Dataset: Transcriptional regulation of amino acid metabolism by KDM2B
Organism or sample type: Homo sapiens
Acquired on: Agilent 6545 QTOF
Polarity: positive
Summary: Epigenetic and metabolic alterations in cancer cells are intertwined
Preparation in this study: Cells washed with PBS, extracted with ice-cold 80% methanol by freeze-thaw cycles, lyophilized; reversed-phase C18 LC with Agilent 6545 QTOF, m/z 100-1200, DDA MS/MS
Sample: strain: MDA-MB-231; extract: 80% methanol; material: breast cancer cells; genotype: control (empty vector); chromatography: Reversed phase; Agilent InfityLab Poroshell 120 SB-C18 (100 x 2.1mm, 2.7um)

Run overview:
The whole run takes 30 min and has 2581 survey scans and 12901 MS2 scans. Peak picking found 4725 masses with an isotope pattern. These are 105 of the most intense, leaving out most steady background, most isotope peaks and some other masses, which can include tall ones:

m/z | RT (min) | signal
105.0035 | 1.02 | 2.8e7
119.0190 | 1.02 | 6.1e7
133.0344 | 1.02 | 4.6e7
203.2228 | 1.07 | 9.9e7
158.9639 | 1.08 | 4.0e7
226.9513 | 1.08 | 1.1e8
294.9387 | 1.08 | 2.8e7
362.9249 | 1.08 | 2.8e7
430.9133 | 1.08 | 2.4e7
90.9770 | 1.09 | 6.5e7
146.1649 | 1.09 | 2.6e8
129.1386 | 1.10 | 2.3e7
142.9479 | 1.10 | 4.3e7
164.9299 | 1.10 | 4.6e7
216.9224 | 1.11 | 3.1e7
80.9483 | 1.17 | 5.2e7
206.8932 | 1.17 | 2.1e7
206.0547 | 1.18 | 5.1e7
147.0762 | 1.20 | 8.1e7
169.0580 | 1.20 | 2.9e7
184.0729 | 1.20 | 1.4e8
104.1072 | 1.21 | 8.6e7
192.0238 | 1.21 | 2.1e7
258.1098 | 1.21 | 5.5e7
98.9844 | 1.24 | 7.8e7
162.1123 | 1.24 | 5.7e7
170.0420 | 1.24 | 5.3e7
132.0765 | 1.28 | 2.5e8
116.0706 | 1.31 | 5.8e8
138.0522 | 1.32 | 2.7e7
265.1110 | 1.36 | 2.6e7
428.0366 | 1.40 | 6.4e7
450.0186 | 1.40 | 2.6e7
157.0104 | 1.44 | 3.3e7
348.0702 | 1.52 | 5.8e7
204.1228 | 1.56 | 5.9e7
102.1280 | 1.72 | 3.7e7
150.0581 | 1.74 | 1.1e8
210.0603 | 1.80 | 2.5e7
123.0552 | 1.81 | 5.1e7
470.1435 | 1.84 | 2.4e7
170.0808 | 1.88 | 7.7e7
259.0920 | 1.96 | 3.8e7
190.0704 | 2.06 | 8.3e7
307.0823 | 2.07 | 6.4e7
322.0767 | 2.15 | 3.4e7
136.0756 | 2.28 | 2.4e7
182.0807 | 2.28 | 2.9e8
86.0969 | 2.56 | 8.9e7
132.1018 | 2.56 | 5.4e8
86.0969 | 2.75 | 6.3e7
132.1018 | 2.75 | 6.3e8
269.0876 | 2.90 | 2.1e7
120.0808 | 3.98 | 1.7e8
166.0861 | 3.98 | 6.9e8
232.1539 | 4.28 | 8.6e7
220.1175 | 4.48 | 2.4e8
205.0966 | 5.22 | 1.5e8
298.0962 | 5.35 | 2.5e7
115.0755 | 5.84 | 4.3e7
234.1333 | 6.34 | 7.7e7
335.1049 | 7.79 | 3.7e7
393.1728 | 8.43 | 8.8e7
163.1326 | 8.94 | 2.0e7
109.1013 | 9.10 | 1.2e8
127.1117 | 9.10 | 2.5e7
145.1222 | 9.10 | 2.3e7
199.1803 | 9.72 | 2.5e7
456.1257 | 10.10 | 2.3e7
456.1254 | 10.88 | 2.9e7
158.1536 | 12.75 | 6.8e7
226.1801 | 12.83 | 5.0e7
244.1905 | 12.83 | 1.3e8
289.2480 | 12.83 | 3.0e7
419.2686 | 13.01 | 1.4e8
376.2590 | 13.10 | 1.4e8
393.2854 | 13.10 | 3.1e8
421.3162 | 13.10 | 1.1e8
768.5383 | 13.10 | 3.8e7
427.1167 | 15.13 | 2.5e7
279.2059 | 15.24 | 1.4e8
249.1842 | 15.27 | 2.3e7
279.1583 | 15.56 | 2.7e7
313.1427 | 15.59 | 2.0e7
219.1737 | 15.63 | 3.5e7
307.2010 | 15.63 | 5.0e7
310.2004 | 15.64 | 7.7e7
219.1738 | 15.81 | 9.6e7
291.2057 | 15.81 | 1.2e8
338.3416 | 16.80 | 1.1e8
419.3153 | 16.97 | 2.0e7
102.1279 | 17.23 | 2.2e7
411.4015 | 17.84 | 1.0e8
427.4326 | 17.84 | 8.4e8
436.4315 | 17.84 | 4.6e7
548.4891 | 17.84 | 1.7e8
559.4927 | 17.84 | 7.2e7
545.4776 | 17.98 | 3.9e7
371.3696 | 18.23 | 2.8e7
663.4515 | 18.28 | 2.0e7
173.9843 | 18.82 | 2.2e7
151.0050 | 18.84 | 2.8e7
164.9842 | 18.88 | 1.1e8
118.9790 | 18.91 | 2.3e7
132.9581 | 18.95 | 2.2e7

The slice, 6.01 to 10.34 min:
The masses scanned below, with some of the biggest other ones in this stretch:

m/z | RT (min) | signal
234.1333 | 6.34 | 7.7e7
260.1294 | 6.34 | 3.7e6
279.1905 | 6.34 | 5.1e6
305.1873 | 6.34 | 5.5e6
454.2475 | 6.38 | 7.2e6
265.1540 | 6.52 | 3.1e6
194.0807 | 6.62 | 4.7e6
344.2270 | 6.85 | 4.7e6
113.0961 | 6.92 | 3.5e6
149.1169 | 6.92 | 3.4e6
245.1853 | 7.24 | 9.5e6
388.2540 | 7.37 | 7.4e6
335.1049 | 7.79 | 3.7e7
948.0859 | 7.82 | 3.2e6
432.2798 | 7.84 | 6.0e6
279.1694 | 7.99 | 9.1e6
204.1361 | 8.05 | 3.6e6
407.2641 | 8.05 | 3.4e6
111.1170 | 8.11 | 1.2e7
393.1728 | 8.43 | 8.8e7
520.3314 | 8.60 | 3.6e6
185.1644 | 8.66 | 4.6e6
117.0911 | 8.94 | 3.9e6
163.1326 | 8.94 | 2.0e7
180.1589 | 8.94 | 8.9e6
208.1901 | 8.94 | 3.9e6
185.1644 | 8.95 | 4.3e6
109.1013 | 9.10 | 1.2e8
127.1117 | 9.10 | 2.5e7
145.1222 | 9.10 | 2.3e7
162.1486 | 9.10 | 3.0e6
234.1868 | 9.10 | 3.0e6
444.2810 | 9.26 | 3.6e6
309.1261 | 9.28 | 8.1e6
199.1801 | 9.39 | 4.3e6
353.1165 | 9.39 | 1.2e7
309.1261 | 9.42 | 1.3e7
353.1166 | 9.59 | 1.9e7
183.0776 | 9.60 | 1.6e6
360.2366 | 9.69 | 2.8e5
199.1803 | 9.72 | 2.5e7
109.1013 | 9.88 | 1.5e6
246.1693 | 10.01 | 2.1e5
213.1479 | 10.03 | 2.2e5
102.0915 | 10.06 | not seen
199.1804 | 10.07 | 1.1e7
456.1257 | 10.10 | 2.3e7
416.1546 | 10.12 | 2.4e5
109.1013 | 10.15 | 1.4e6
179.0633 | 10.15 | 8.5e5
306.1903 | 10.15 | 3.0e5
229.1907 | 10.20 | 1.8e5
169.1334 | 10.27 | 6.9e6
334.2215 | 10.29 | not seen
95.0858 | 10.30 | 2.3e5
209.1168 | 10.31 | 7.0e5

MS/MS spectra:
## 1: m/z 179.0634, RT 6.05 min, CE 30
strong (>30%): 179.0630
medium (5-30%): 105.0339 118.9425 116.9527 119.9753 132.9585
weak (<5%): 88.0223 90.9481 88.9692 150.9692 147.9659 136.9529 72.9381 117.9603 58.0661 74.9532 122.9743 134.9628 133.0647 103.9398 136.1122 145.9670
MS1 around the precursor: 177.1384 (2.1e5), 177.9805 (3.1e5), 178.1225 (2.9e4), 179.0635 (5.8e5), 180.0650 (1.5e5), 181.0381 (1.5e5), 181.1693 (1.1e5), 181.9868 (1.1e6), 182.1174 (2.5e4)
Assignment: Reads as inorganic or metal-containing ion.

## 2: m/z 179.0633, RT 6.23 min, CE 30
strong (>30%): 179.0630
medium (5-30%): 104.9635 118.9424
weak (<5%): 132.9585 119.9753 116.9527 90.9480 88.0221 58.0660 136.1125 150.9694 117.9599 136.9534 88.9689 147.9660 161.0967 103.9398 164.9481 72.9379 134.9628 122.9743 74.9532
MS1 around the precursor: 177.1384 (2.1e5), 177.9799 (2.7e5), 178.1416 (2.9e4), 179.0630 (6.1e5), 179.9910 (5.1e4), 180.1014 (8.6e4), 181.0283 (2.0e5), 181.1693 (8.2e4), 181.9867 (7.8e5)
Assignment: Reads as inorganic or metal-containing ion.

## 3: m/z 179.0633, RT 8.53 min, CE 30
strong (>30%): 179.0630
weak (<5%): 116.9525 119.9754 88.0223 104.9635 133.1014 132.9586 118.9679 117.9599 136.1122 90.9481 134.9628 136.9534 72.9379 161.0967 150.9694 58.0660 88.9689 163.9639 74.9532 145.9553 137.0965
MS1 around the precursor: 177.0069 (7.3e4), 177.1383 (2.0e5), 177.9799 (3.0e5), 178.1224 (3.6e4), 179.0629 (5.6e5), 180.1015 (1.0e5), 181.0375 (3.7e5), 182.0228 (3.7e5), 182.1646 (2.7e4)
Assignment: Reads as inorganic or metal-containing ion. A better scan would help confirm this.

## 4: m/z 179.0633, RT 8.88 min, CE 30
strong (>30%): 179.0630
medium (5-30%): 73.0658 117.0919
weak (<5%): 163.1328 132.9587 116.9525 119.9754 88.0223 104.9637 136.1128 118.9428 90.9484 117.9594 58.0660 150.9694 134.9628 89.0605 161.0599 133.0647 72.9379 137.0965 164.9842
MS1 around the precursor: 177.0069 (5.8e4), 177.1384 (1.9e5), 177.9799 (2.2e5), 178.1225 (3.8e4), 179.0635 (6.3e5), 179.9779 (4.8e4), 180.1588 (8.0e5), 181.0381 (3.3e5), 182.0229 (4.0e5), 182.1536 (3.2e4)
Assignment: Reads as inorganic or metal-containing ion. A better scan would help confirm this.

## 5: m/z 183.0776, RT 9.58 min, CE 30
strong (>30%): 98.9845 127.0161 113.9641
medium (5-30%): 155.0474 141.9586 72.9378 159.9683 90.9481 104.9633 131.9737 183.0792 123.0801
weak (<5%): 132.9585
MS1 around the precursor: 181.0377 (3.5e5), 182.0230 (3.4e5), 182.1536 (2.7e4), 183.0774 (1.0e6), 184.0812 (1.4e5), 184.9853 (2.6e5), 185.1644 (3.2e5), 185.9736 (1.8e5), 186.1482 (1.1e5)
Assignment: Best structure, with high confidence: Triethyl phosphate, CCOP(=O)(OCC)OCC (C6H15O4P, [M+H]+). Likely class: Organic phosphoric acids and derivatives.
Candidates for C6H15O4P [M+H]+, with the chance of each:
Triethyl phosphate, CCOP(=O)(OCC)OCC: 0.94
other: 0.06
Annotated peaks:
183.0792 C6H16O4P+ precursor
155.0474 C4H12O4P+ (C2H4 lost)
127.0161 C2H8O4P+ (C4H8 lost)
98.9845 H4O4P+ (C6H12 lost)

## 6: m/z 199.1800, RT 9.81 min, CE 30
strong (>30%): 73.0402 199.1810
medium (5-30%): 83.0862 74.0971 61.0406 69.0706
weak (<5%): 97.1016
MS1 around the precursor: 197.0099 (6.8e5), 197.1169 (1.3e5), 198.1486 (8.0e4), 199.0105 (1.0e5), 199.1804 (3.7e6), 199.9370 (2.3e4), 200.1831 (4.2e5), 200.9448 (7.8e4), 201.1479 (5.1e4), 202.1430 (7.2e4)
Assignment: C11H23N2O+; most likely C11H22N2O as [M+H]+. No structure assigned.
Candidates for C11H22N2O [M+H]+, with the chance of each:
3-cyclohexyl-1,1-diethylurea, CCN(CC)C(=O)NC1CCCCC1: 0.10
other: 0.90
Annotated peaks:
199.1810 C11H23N2O+ precursor
97.1016 C7H13+
83.0862 C6H11+
74.0971 C4H12N+
73.0402 C2H5N2O+
69.0706 C5H9+

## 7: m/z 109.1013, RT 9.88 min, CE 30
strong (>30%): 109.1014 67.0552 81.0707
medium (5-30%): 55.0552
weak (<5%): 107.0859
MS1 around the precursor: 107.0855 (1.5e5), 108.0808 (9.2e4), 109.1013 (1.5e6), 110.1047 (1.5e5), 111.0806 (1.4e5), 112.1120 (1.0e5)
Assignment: Composition C8H13+; not identified further.
Annotated peaks:
109.1014 C8H13+ precursor
81.0707 C6H9+ (C2H4 lost)
67.0552 C5H7+ (C3H6 lost)
55.0552 C4H7+ (C4H6 lost)

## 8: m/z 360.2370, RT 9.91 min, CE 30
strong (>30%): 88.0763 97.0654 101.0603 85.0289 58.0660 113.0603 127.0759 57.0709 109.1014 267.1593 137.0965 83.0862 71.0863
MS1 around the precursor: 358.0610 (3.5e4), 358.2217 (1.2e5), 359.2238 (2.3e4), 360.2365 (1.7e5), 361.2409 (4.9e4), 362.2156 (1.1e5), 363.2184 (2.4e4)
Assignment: Best ion formula, uncertain: C18H34NO6+.
Annotated peaks:
267.1593 C15H23O4+
137.0965 C9H13O+
127.0759 C7H11O2+
113.0603 C6H9O2+
109.1014 C8H13+
101.0603 C5H9O2+
97.0654 C6H9O+
88.0763 C4H10NO+
85.0289 C4H5O2+
83.0862 C6H11+
71.0863 C5H11+
58.0660 C3H8N+
57.0709 C4H9+

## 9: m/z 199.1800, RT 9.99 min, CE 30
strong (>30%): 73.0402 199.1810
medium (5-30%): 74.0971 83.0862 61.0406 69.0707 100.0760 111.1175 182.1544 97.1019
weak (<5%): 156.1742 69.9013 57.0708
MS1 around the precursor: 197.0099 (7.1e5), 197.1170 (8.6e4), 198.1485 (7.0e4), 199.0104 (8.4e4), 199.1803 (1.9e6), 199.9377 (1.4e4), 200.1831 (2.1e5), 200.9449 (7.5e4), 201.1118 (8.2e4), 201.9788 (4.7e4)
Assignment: C11H23N2O+; most likely C11H22N2O as [M+H]+. No structure assigned.
Candidates for C11H22N2O [M+H]+, with the chance of each:
3-cyclohexyl-1,1-diethylurea, CCN(CC)C(=O)NC1CCCCC1: 0.10
other: 0.90
Annotated peaks:
199.1810 C11H23N2O+ precursor
182.1544 C11H20NO+ (NH3 lost)
111.1175 C8H15+ (C3H8N2O lost)
100.0760 C5H10NO+ (C6H13N lost)
97.1019 C7H13+
83.0862 C6H11+
74.0971 C4H12N+
73.0402 C2H5N2O+
69.0707 C5H9+
57.0708 C4H9+

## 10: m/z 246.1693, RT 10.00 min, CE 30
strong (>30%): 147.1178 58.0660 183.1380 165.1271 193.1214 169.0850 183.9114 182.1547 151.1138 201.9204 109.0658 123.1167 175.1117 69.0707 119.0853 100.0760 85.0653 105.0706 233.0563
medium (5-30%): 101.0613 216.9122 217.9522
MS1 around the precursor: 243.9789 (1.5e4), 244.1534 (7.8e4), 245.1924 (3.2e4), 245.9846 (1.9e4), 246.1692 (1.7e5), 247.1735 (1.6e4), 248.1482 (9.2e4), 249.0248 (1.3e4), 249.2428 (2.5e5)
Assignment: Composition C12H24NO4+; not identified further.
Annotated peaks:
183.1380 C11H19O2+ (CH5NO2 lost)
182.1547 C11H20NO+ (CH2O2 + H2O lost)
175.1117 C12H15O+
165.1271 C11H17O+
147.1178 C11H15+
123.1167 C9H15+
119.0853 C9H11+
109.0658 C7H9O+
105.0706 C8H9+
85.0653 C5H9O+
69.0707 C5H9+

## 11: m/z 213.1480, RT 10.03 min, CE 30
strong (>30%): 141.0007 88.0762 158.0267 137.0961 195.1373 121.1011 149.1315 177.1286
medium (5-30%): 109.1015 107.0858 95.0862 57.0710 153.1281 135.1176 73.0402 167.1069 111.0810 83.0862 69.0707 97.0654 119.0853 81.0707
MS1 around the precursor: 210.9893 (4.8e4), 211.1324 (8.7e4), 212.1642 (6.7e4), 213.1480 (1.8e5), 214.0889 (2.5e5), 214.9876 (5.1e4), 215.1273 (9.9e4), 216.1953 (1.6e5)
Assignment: Composition C12H21O3+; not identified further.
Annotated peaks:
177.1286 C12H17O+ (2 H2O lost)
167.1069 C10H15O2+ (C2H6O lost)
153.1281 C10H17O+ (C2H4O2 lost)
137.0961 C9H13O+ (C3H8O2 lost)
135.1176 C10H15+ (C2H6O3 lost)
121.1011 C9H13+ (C3H8O3 lost)
119.0853 C9H11+
111.0810 C7H11O+
109.1015 C8H13+
107.0858 C8H11+
97.0654 C6H9O+
95.0862 C7H11+
83.0862 C6H11+
81.0707 C6H9+
69.0707 C5H9+
57.0710 C4H9+

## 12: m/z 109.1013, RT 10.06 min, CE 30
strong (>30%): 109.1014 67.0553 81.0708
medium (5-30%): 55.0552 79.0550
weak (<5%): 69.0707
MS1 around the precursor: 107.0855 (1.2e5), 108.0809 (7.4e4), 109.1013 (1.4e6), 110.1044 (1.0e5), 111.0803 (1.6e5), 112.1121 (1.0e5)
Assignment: Composition C8H13+; not identified further.
Annotated peaks:
109.1014 C8H13+ precursor
81.0708 C6H9+ (C2H4 lost)
79.0550 C6H7+ (C2H6 lost)
69.0707 C5H9+ (C3H4 lost)
67.0553 C5H7+ (C3H6 lost)
55.0552 C4H7+ (C4H6 lost)

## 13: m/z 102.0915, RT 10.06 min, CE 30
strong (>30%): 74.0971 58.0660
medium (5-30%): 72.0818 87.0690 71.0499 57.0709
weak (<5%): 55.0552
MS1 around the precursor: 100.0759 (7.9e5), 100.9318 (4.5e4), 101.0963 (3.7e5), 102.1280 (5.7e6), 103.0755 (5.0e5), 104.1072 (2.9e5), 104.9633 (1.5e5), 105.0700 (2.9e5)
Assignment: Composition C5H12NO+; not identified further.
Annotated peaks:
74.0971 C4H12N+ (CO lost)
72.0818 C4H10N+ (CH2O lost)
71.0499 C4H7O+ (CH5N lost)
58.0660 C3H8N+ (C2H4O lost)
57.0709 C4H9+ (CH3NO lost)
55.0552 C4H7+ (CH5NO lost)

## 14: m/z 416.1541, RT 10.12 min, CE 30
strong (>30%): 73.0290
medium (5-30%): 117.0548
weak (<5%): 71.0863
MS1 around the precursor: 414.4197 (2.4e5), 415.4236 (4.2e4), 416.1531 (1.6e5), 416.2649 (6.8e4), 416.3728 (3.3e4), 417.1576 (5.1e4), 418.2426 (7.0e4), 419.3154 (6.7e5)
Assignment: Best ion formula, uncertain: C18H26NO10+.
Annotated peaks:
117.0548 C5H9O3+
73.0290 C3H5O2+
71.0863 C5H11+

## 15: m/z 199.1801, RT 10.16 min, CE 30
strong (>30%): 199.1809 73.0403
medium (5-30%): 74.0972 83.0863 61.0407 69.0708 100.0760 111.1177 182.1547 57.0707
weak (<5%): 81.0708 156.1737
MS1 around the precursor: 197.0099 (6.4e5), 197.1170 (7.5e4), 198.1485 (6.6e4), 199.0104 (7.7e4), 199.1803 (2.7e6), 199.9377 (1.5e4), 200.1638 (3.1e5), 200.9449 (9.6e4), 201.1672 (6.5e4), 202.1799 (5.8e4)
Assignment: C11H23N2O+; most likely C11H22N2O as [M+H]+. No structure assigned.
Candidates for C11H22N2O [M+H]+, with the chance of each:
3-cyclohexyl-1,1-diethylurea, CCN(CC)C(=O)NC1CCCCC1: 0.10
other: 0.90
Annotated peaks:
199.1809 C11H23N2O+ precursor
182.1547 C11H20NO+ (NH3 lost)
111.1177 C8H15+ (C3H8N2O lost)
100.0760 C5H10NO+ (C6H13N lost)
83.0863 C6H11+
81.0708 C6H9+
74.0972 C4H12N+
73.0403 C2H5N2O+
69.0708 C5H9+
57.0707 C4H9+

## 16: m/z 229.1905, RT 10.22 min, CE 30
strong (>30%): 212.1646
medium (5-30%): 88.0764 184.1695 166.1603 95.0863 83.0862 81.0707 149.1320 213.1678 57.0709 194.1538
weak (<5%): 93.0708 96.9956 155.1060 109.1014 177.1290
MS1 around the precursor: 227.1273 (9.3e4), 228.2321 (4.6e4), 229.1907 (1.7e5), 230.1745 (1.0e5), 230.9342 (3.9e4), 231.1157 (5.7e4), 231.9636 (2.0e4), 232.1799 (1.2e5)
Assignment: C12H25N2O2+; most likely C12H21NO2 as [M+NH4]+. No structure assigned.
Annotated peaks:
212.1646 C12H22NO2+ (NH3 lost)
194.1538 C12H20NO+ (H2O + NH3 lost)
184.1695 C11H22NO+ (CH3NO lost)
166.1603 C11H20N+ (CH5NO2 lost)
109.1014 C8H13+
95.0863 C7H11+
93.0708 C7H9+
88.0764 C4H10NO+
83.0862 C6H11+
81.0707 C6H9+
57.0709 C4H9+

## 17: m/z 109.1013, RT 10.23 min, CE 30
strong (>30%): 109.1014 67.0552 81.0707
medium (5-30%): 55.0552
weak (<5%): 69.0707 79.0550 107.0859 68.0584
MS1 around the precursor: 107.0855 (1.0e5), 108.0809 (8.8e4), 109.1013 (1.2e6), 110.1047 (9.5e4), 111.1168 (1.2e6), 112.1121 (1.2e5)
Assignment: Composition C8H13+; not identified further.
Annotated peaks:
109.1014 C8H13+ precursor
81.0707 C6H9+ (C2H4 lost)
79.0550 C6H7+ (C2H6 lost)
69.0707 C5H9+ (C3H4 lost)
67.0552 C5H7+ (C3H6 lost)
55.0552 C4H7+ (C4H6 lost)

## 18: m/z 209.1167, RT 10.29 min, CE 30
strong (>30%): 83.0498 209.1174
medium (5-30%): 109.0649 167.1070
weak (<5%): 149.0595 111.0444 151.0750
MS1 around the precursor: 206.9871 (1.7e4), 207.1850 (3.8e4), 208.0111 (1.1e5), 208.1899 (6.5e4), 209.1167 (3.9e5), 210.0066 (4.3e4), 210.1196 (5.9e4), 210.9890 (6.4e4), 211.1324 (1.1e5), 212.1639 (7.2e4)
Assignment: Composition C12H17O3+; not identified further.
Annotated peaks:
209.1174 C12H17O3+ precursor
167.1070 C10H15O2+ (C2H2O lost)
151.0750 C9H11O2+ (C3H6O lost)
149.0595 C9H9O2+ (C3H8O lost)
111.0444 C6H7O2+ (C6H10O lost)
109.0649 C7H9O+
83.0498 C5H7O+

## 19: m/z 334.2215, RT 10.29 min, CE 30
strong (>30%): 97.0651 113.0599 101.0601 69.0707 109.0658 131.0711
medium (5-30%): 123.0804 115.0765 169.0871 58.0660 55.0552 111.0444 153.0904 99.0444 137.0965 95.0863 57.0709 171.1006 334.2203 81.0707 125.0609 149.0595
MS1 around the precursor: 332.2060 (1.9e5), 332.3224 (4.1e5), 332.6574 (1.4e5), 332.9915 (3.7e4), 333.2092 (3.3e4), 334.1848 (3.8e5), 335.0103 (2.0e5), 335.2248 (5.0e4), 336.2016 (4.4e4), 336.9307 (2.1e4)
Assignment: Composition C16H32NO6+; not identified further.
Annotated peaks:
334.2203 C16H32NO6+ precursor
169.0871 C9H13O3+
149.0595 C9H9O2+
137.0965 C9H13O+
131.0711 C6H11O3+
125.0609 C7H9O2+
123.0804 C8H11O+
115.0765 C6H11O2+
113.0599 C6H9O2+
111.0444 C6H7O2+
109.0658 C7H9O+
101.0601 C5H9O2+
99.0444 C5H7O2+
97.0651 C6H9O+
95.0863 C7H11+
81.0707 C6H9+
69.0707 C5H9+
57.0709 C4H9+
55.0552 C4H7+

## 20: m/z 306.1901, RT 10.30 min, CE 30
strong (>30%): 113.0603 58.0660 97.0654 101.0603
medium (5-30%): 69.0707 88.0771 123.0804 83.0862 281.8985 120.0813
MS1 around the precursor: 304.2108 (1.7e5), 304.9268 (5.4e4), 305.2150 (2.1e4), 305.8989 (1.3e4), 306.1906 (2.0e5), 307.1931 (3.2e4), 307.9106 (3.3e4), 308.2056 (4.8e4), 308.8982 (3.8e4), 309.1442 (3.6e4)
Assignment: Best ion formula, uncertain: C14H28NO6+.
Annotated peaks:
123.0804 C8H11O+
120.0813 C8H10N+
113.0603 C6H9O2+
101.0603 C5H9O2+
97.0654 C6H9O+
83.0862 C6H11+
69.0707 C5H9+
58.0660 C3H8N+

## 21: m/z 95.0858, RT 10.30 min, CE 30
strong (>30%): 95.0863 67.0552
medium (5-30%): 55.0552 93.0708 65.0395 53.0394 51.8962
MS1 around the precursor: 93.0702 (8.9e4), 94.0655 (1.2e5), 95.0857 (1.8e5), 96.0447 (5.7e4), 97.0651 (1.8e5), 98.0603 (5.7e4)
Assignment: Composition C7H11+; not identified further.
Annotated peaks:
95.0863 C7H11+ precursor
67.0552 C5H7+ (C2H4 lost)
65.0395 C5H5+ (C2H6 lost)
55.0552 C4H7+ (C3H4 lost)
53.0394 C4H5+ (C3H6 lost)

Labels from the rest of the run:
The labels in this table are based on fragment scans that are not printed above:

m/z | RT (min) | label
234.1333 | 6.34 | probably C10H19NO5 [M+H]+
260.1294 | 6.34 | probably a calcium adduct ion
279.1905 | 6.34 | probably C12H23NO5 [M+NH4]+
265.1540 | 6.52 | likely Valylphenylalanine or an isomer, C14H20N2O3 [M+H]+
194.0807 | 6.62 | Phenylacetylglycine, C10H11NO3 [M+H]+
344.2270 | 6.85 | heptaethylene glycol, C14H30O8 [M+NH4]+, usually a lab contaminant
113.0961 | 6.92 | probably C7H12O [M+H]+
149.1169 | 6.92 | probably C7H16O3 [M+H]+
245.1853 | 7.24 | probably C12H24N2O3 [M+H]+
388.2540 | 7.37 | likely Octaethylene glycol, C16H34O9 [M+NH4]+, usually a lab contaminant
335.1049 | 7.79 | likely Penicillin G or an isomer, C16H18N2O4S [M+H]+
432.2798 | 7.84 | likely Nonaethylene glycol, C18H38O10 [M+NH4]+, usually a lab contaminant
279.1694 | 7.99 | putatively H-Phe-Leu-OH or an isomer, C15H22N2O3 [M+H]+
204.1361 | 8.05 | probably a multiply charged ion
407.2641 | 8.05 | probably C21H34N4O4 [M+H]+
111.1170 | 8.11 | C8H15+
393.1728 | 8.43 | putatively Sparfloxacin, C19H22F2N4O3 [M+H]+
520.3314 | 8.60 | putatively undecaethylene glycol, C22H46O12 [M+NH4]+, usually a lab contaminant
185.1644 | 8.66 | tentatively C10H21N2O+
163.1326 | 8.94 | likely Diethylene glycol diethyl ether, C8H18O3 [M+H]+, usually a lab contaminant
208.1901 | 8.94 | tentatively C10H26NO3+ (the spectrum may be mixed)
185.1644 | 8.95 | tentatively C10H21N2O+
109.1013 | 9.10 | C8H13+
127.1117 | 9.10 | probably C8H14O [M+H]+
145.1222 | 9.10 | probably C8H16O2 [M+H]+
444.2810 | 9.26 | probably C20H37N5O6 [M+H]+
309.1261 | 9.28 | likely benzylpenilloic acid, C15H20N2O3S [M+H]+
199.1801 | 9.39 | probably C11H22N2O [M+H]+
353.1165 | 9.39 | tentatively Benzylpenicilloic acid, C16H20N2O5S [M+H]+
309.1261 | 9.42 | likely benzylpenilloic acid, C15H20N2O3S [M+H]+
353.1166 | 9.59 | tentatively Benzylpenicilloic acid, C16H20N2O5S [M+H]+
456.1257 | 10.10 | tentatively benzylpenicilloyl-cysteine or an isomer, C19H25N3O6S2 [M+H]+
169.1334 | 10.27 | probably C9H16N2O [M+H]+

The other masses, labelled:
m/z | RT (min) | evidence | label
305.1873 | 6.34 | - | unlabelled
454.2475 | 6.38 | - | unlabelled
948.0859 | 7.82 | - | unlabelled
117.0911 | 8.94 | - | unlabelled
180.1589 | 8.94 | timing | probably [M+NH4]+ of the molecule that gives 163.1326 (likely Diethylene glycol diethyl ether), usually a lab contaminant
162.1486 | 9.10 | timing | probably [M+NH4]+ of the molecule that gives 145.1222 (C8H16O2)
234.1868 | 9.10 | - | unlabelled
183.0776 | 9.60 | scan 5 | Triethyl phosphate, C6H15O4P [M+H]+, usually a lab contaminant
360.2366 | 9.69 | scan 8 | tentatively C18H34NO6+
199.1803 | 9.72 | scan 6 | probably C11H22N2O [M+H]+
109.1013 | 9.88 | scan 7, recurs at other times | C8H13+ (perhaps background, or a peak's tail)
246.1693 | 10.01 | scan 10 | C12H24NO4+
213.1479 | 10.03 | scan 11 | C12H21O3+
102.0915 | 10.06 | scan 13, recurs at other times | C5H12NO+ (not in the survey scan, so doubtful) (perhaps background, or a peak's tail)
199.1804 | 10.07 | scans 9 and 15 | probably C11H22N2O [M+H]+
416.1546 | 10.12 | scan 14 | tentatively C18H26NO10+
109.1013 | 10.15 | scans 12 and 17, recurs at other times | C8H13+ (perhaps background, or a peak's tail)
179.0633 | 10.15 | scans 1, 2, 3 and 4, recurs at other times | probably an inorganic or metal-containing ion (perhaps background, or a peak's tail)
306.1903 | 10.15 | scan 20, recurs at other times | tentatively C14H28NO6+ (perhaps background, or a peak's tail)
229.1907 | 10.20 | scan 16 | probably C12H21NO2 [M+NH4]+
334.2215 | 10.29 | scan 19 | C16H32NO6+ (not in the survey scan, so doubtful)
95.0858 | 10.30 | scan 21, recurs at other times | C7H11+ (perhaps background, or a peak's tail)
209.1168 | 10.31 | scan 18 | C12H17O3+

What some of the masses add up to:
- At 8.94 min, 2 masses probably come from one molecule, likely Diethylene glycol diethyl ether (C8H18O3), usually a lab contaminant: 163.1326 [M+H]+ and 180.1589 [M+NH4]+.
- At 9.10 min, 2 masses probably come from one molecule, C8H16O2: 145.1222 [M+H]+ and 162.1486 [M+NH4]+.